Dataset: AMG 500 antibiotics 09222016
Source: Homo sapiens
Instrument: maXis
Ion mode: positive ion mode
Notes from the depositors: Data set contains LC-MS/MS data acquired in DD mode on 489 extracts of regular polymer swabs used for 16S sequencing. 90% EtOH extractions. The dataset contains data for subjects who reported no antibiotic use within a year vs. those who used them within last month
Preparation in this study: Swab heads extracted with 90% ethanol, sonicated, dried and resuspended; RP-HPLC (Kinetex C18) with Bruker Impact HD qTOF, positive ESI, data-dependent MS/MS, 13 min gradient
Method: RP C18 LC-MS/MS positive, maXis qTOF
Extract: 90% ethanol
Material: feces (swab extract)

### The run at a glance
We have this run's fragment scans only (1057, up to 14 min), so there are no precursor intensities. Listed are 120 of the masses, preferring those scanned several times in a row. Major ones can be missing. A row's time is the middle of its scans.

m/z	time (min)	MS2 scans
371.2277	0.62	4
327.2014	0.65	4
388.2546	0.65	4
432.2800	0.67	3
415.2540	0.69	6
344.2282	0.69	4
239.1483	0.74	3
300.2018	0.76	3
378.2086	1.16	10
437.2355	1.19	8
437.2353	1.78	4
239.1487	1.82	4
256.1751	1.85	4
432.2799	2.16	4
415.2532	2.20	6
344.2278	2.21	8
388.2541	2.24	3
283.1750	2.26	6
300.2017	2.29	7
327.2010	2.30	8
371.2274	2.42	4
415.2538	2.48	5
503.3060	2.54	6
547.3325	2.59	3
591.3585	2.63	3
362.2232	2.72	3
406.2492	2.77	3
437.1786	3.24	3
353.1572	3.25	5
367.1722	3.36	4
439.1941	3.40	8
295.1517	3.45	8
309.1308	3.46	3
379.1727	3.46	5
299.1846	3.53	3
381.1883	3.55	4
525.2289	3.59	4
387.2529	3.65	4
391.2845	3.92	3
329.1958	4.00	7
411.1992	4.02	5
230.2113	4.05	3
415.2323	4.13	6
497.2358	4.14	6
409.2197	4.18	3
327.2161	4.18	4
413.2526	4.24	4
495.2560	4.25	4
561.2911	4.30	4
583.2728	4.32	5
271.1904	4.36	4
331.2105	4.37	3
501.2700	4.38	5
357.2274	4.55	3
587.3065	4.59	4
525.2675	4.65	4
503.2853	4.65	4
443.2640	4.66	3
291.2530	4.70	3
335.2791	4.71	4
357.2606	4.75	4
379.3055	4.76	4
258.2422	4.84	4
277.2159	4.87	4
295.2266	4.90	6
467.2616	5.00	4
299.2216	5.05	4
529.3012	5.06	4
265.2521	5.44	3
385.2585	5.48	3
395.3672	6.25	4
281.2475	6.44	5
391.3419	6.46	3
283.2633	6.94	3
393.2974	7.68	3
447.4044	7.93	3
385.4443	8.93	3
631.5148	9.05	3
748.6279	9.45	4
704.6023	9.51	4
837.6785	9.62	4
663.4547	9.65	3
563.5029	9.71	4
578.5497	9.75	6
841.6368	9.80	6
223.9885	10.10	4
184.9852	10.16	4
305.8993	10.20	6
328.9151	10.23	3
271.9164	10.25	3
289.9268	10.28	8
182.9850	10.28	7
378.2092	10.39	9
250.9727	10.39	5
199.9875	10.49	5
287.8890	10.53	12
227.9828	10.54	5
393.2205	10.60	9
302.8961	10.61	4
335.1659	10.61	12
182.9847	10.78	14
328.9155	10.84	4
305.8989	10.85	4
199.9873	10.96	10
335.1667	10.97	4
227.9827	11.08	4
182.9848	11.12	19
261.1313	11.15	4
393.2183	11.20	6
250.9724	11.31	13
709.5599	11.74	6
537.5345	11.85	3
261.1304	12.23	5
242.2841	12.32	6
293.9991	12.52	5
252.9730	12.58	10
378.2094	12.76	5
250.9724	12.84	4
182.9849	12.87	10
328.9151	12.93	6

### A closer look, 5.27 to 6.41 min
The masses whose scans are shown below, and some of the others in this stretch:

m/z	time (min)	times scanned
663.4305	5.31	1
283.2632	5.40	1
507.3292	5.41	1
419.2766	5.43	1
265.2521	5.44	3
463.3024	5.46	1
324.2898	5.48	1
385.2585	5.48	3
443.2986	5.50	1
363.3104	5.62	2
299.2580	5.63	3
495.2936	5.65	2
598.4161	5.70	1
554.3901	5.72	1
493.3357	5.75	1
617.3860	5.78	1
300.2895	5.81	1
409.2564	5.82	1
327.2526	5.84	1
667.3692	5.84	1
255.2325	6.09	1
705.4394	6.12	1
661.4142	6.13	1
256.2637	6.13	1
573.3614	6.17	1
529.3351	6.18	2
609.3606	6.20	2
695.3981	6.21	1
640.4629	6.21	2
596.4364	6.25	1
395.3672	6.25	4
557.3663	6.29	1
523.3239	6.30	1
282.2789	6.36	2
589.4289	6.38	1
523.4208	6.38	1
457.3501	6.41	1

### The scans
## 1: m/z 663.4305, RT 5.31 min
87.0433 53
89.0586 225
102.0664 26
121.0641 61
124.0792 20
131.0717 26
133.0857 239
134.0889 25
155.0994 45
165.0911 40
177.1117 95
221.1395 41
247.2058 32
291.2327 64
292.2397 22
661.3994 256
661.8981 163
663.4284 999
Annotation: Best ion formula, uncertain: C32H64NaO12+.
Structure candidates for C32H64O12 [M+Na]+, most likely first: CCCCCCCCCCCC(=O)OCCOCCOCCOCCOCCOCCOCCOCCOCCOCCO, p=44%; not listed, p=56%
Fragment ions: 663.4284 = C32H64NaO12+ (precursor); 247.2058 = C17H27O+; 177.1117 = C8H17O4+; 165.0911 = C10H13O2+; 133.0857 = C6H13O3+; 121.0641 = C8H9O+; 89.0586 = C4H9O2+; 87.0433 = C4H7O2+

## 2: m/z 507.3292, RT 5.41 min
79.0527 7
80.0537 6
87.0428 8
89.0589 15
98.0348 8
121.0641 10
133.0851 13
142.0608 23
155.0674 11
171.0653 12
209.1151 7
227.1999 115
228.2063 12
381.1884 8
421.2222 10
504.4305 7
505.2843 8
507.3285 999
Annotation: C27H48NaO7+; most likely C27H48O7 as [M+Na]+. No structure assigned. Likely class: Benzene and substituted derivatives.
Structure candidates for C27H48O7 [M+Na]+, most likely first: CCCCCCC(C)(C)c1ccc(OCCOCCOCCOCCOCCOCCO)cc1, p=49%; CCC(C)CCC(CC)c1ccc(OCCOCCOCCOCCOCCOCCO)cc1, p=4%; CCC(C)(C)CC(C)(C)c1ccc(OCCOCCOCCOCCOCCOCCO)cc1 (in silico), p=3%; not listed, p=44%
Fragment ions: 507.3285 = C27H48NaO7+ (precursor); 381.1884 = C18H30NaO7+; 227.1999 = C14H27O2+; 171.0653 = C8H11O4+; 155.0674 = C6H12NaO3+; 121.0641 = C8H9O+; 87.0428 = C4H7O2+

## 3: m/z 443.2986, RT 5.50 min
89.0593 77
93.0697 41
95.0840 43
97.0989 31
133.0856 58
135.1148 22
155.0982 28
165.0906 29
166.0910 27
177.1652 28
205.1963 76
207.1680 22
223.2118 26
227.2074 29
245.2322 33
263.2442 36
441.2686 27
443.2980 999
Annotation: By mass alone: 133.0856 C6H13O3+, 93.0697 C7H9+, 89.0593 C4H9O2+. Possible markers: 133.0856 (polyethylene glycol unit), 89.0593 (polyethylene glycol unit).

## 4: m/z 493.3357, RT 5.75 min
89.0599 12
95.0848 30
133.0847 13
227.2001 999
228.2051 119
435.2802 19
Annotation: Best ion formula, uncertain: C25H49O9+.
Fragment ions: 227.2001 = C14H27O2+

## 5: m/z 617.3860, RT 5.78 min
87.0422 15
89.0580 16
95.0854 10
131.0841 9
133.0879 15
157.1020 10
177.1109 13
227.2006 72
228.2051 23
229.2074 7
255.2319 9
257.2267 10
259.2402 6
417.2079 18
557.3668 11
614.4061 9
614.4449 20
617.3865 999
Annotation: By mass alone: 131.0841 C10H11+, 95.0854 C7H11+.

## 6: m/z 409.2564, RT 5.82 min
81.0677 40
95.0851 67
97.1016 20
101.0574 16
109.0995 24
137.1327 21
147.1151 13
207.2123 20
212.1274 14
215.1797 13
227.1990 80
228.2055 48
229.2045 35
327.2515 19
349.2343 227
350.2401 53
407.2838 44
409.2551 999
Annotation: Best ion formula, uncertain: C21H38NaO6+.
Fragment ions: 409.2551 = C21H38NaO6+ (precursor); 349.2343 = C19H34NaO4+; 327.2515 = C19H35O4+; 227.1990 = C14H27O2+; 215.1797 = C16H23+; 147.1151 = C11H15+; 137.1327 = C10H17+; 97.1016 = C7H13+; 95.0851 = C7H11+

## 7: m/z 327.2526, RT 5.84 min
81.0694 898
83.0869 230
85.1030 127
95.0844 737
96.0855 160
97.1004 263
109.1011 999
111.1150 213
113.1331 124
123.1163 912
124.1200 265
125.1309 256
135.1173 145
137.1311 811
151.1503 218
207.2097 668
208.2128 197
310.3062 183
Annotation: C19H35O4+; most likely C19H34O4 as [M+H]+. No structure assigned.
Fragment ions: 207.2097 = C15H27+; 137.1311 = C10H17+; 125.1309 = C9H17+; 123.1163 = C9H15+; 109.1011 = C8H13+; 97.1004 = C7H13+; 95.0844 = C7H11+; 81.0694 = C6H9+

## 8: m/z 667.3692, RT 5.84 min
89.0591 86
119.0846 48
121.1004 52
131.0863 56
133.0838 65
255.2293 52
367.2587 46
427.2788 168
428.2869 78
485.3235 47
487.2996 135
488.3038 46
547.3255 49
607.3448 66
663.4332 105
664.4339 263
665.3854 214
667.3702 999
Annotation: Precursor loses C2H4O2 to 607.3448. By mass alone: 121.1004 C9H13+, 119.0846 C9H11+, 89.0591 C4H9O2+. Possible markers: 89.0591 (polyethylene glycol unit).

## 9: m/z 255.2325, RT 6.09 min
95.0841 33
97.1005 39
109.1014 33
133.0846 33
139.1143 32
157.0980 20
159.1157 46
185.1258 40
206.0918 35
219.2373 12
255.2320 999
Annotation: Best ion formula, uncertain: C16H31O2+.

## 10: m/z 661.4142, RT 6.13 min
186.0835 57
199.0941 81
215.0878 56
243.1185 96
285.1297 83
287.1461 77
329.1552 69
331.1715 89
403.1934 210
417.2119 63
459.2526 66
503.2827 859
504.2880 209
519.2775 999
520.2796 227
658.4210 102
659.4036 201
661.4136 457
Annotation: C32H62NaO12+; most likely C32H62O12 as [M+Na]+. No structure assigned.
Fragment ions: 661.4136 = C32H62NaO12+ (precursor); 519.2775 = C23H44NaO11+; 503.2827 = C23H44NaO10+; 459.2526 = C21H40NaO9+; 403.1934 = C17H32NaO9+; 329.1552 = C14H26NaO7+; 285.1297 = C12H22NaO6+; 243.1185 = C10H20NaO5+; 215.0878 = C8H16NaO5+; 199.0941 = C8H16NaO4+

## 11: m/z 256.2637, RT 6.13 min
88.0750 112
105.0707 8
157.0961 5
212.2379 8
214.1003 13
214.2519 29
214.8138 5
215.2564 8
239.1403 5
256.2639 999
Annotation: C16H34NO+; most likely C16H33NO as [M+H]+. No structure assigned.
Structure candidates for C16H33NO [M+H]+, most likely first: Palmitamide, CCCCCCCCCCCCCCCC(N)=O, p=12%; not listed, p=88%
Fragment ions: 256.2639 = C16H34NO+ (precursor); 214.2519 = C14H32N+; 88.0750 = C4H10NO+

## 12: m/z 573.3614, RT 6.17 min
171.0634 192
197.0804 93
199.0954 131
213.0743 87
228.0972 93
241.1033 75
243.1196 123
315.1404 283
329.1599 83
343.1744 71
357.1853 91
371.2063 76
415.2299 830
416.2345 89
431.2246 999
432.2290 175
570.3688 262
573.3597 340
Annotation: C28H54NaO10+; most likely C28H54O10 as [M+Na]+. No structure assigned.
Structure candidates for C28H54O10 [M+Na]+, most likely first: CCCCCCCCC1OOC(CCCCCCCC(=O)OCCOCCOCCOCCOCCO)O1 (in silico), p=22%; not listed, p=78%
Fragment ions: 573.3597 = C28H54NaO10+ (precursor); 431.2246 = C19H36NaO9+; 415.2299 = C19H36NaO8+; 357.1853 = C16H30NaO7+; 243.1196 = C10H20NaO5+; 241.1033 = C10H18NaO5+; 213.0743 = C10H13O5+; 199.0954 = C10H15O4+; 197.0804 = C10H13O4+; 171.0634 = C8H11O4+

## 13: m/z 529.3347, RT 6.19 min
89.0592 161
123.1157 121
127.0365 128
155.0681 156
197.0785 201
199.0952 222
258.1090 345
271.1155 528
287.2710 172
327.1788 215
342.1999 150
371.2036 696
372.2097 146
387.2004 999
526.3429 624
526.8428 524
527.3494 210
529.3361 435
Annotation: By mass alone: 123.1157 C9H15+, 89.0592 C4H9O2+. Possible markers: 89.0592 (polyethylene glycol unit).

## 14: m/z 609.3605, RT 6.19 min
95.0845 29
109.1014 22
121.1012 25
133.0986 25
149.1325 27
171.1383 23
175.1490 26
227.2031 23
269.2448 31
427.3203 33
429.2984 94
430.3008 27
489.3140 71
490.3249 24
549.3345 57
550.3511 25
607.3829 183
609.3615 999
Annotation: Precursor loses C2H4O2 to 549.3345. By mass alone: 149.1325 C11H17+, 121.1012 C9H13+, 109.1014 C8H13+, 95.0845 C7H11+.

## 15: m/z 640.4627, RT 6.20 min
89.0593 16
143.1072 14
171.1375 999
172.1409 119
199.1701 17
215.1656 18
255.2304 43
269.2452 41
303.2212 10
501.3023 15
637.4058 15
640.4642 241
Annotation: C32H66NO11+; most likely C32H62O11 as [M+NH4]+. No structure assigned. Likely class: Fatty Acyls.
Structure candidates for C32H62O11 [M+NH4]+, most likely first: CCCCCCCC(=O)OCCOCCOCCOCCOCCOCCOCCOCCOC(=O)CCCCCCC, p=49%; CCCCCCCC(=O)OCCOCCOCCOCCOCCOCCOCCOCCOC(=O)C(CC)CCCC, p=5%; not listed, p=46%
Fragment ions: 640.4642 = C32H66NO11+ (precursor); 269.2452 = C17H33O2+; 255.2304 = C16H31O2+; 171.1375 = C10H19O2+

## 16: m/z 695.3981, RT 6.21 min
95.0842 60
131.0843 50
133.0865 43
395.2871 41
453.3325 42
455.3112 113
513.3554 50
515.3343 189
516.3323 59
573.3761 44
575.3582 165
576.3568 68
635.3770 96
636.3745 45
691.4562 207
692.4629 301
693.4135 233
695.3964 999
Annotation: Precursor loses C6H12O6 to 515.3343. By mass alone: 131.0843 C10H11+.

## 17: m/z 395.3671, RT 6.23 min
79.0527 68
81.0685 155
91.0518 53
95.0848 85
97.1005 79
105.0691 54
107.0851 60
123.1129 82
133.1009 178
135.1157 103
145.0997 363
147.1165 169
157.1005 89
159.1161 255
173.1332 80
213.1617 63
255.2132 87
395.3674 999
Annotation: Best ion formula, uncertain: C29H47+.
Structure candidates, most likely first: Ikshusterol, CCC(CCC(C)C1CCC2C3C(O)C=C4CC(O)CCC4(C)C3CCC12C)C(C)C as [M+H-2H2O]+, p=19%; Stigmast-4-ene-3,6-diol, CCC(CCC(C)C1CCC2C3CC(O)C4=CC(O)CCC4(C)C3CCC12C)C(C)C as [M+H-2H2O]+, p=4%; CCC(CCC(C)C1CCC2C3C=CC4=CC=CCC4(C)C3CCC12C)C(C)C as [M+H]+, p=4%; not listed, p=73%
Fragment ions: 395.3674 = C29H47+ (precursor); 213.1617 = C16H21+; 159.1161 = C12H15+; 157.1005 = C12H13+; 147.1165 = C11H15+; 145.0997 = C11H13+; 135.1157 = C10H15+; 133.1009 = C10H13+; 107.0851 = C8H11+; 105.0691 = C8H9+; 97.1005 = C7H13+; 95.0848 = C7H11+; 81.0685 = C6H9+

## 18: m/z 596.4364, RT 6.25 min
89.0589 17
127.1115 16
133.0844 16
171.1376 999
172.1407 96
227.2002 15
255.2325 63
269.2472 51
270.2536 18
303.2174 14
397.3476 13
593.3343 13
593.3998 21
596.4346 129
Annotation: C30H62NO10+; most likely C30H58O10 as [M+NH4]+. No structure assigned.
Structure candidates for C30H58O10 [M+NH4]+, most likely first: CCCCCCCC(=O)OCCOCCOCCOCCOCCOCCOCCOC(=O)CCCCCCC, p=52%; CCCCCCCCCC(=O)OCCOCCOCCOCCOCCOCCOCCOC(=O)CCCCC, p=22%; CCCCCCCC(=O)OCCOCCOCCOCCOCCOCCOCCOC(=O)C(CC)CCCC, p=4%; not listed, p=22%
Fragment ions: 596.4346 = C30H62NO10+ (precursor); 269.2472 = C17H33O2+; 171.1376 = C10H19O2+

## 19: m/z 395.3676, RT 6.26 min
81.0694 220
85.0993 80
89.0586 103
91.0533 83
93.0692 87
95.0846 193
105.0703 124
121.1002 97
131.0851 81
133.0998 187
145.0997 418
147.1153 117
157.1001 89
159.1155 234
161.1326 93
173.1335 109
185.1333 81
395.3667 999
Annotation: C29H47+; most likely C29H50O2 as [M+H-2H2O]+. No structure assigned.
Fragment ions: 395.3667 = C29H47+ (precursor); 161.1326 = C12H17+; 159.1155 = C12H15+; 157.1001 = C12H13+; 147.1153 = C11H15+; 145.0997 = C11H13+; 133.0998 = C10H13+; 131.0851 = C10H11+; 121.1002 = C9H13+; 105.0703 = C8H9+; 95.0846 = C7H11+; 93.0692 = C7H9+; 91.0533 = C7H7+; 81.0694 = C6H9+

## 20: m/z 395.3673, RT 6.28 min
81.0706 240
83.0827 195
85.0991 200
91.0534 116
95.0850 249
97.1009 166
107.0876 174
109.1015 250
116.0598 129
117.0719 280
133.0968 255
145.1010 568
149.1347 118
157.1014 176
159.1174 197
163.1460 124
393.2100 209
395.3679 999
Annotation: Ion formula C29H47+; adduct and structure open. A better scan would help confirm this.

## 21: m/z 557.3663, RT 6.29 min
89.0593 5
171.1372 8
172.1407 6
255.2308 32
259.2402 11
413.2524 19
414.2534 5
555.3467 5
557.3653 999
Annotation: Best ion formula, uncertain: C28H54NaO9+.
Fragment ions: 557.3653 = C28H54NaO9+ (precursor); 259.2402 = C19H31+; 255.2308 = C16H31O2+; 171.1372 = C10H19O2+; 89.0593 = C4H9O2+

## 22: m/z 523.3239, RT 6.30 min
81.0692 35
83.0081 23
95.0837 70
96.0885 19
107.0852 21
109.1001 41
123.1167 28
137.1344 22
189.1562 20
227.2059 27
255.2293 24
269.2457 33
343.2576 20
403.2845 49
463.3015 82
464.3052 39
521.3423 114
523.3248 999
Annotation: Best ion formula, uncertain: C27H48NaO8+.
Structure candidates for C27H48O8 [M+Na]+, most likely first: 2,3-diacetyloxypropyl 12-acetyloxyoctadecanoate, CCCCCCC(CCCCCCCCCCC(=O)OCC(COC(C)=O)OC(C)=O)OC(C)=O, p=38%; not listed, p=62%
Fragment ions: 523.3248 = C27H48NaO8+ (precursor); 463.3015 = C25H44NaO6+; 403.2845 = C25H39O4+; 343.2576 = C21H36NaO2+; 269.2457 = C17H33O2+; 255.2293 = C16H31O2+; 123.1167 = C9H15+; 109.1001 = C8H13+; 107.0852 = C8H11+; 81.0692 = C6H9+

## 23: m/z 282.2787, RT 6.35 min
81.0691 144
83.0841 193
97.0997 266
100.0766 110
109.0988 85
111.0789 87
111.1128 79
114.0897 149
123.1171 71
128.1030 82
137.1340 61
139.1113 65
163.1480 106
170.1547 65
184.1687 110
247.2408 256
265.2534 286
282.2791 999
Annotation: Ion formula C18H36NO+; adduct and structure open. Likely class: Fatty Acyls.
Fragment ions: 282.2791 = C18H36NO+ (precursor); 247.2408 = C18H31+; 184.1687 = C11H22NO+; 139.1113 = C9H15O+; 123.1171 = C9H15+; 114.0897 = C6H12NO+; 111.0789 = C7H11O+; 97.0997 = C7H13+; 83.0841 = C6H11+; 81.0691 = C6H9+

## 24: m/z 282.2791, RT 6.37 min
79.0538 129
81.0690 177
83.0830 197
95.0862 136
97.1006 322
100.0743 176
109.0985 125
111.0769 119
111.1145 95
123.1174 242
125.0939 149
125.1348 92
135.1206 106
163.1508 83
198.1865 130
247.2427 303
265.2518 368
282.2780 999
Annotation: Ion formula C18H36NO+; adduct and structure open. A better scan would help confirm this.

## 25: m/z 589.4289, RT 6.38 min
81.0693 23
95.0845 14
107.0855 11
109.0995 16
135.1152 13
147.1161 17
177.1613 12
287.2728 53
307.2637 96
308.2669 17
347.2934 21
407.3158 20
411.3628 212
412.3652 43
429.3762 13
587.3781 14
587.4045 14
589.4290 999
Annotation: By mass alone: 147.1161 C11H15+, 107.0855 C8H11+, 95.0845 C7H11+, 81.0693 C6H9+.

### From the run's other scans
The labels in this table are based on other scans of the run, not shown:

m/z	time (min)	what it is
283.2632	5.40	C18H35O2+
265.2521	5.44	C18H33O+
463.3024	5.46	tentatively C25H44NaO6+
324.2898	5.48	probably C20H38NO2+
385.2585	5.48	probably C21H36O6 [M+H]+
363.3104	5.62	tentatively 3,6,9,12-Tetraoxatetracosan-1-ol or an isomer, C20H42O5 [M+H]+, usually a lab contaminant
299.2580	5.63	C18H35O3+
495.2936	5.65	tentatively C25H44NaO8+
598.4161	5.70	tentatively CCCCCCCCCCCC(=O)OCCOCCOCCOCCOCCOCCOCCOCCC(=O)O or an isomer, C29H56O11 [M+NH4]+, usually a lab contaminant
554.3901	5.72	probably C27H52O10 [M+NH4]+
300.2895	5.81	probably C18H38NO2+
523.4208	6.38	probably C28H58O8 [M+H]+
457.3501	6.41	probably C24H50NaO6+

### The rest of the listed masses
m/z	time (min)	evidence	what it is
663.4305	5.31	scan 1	tentatively C32H64NaO12+
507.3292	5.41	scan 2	probably C27H48O7 [M+Na]+
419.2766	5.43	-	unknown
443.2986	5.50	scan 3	unknown
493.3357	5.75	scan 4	tentatively C25H49O9+
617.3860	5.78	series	probably an ethoxylated polymer, one of a series 44.026 Da apart in neutral mass
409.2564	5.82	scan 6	tentatively C21H38NaO6+
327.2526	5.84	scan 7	probably C19H34O4 [M+H]+
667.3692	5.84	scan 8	unknown
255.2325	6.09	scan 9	tentatively C16H31O2+
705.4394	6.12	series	probably an ethoxylated polymer, one of a series 44.026 Da apart in neutral mass
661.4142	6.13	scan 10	probably C32H62O12 [M+Na]+, in a PEG-type series, so probably a contaminant
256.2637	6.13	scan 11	probably C16H33NO [M+H]+
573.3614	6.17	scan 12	probably C28H54O10 [M+Na]+, in a PEG-type series, so probably a contaminant
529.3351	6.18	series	probably an ethoxylated polymer, one of a series 44.026 Da apart in neutral mass
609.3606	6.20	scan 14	unknown
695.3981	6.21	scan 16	unknown
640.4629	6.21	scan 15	probably C32H62O11 [M+NH4]+
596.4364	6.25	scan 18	probably C30H58O10 [M+NH4]+
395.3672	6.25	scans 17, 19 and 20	probably C29H50O2 [M+H-2H2O]+
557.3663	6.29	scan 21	tentatively C28H54NaO9+
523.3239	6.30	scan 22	tentatively C27H48NaO8+
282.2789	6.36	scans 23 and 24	C18H36NO+
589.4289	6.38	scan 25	unknown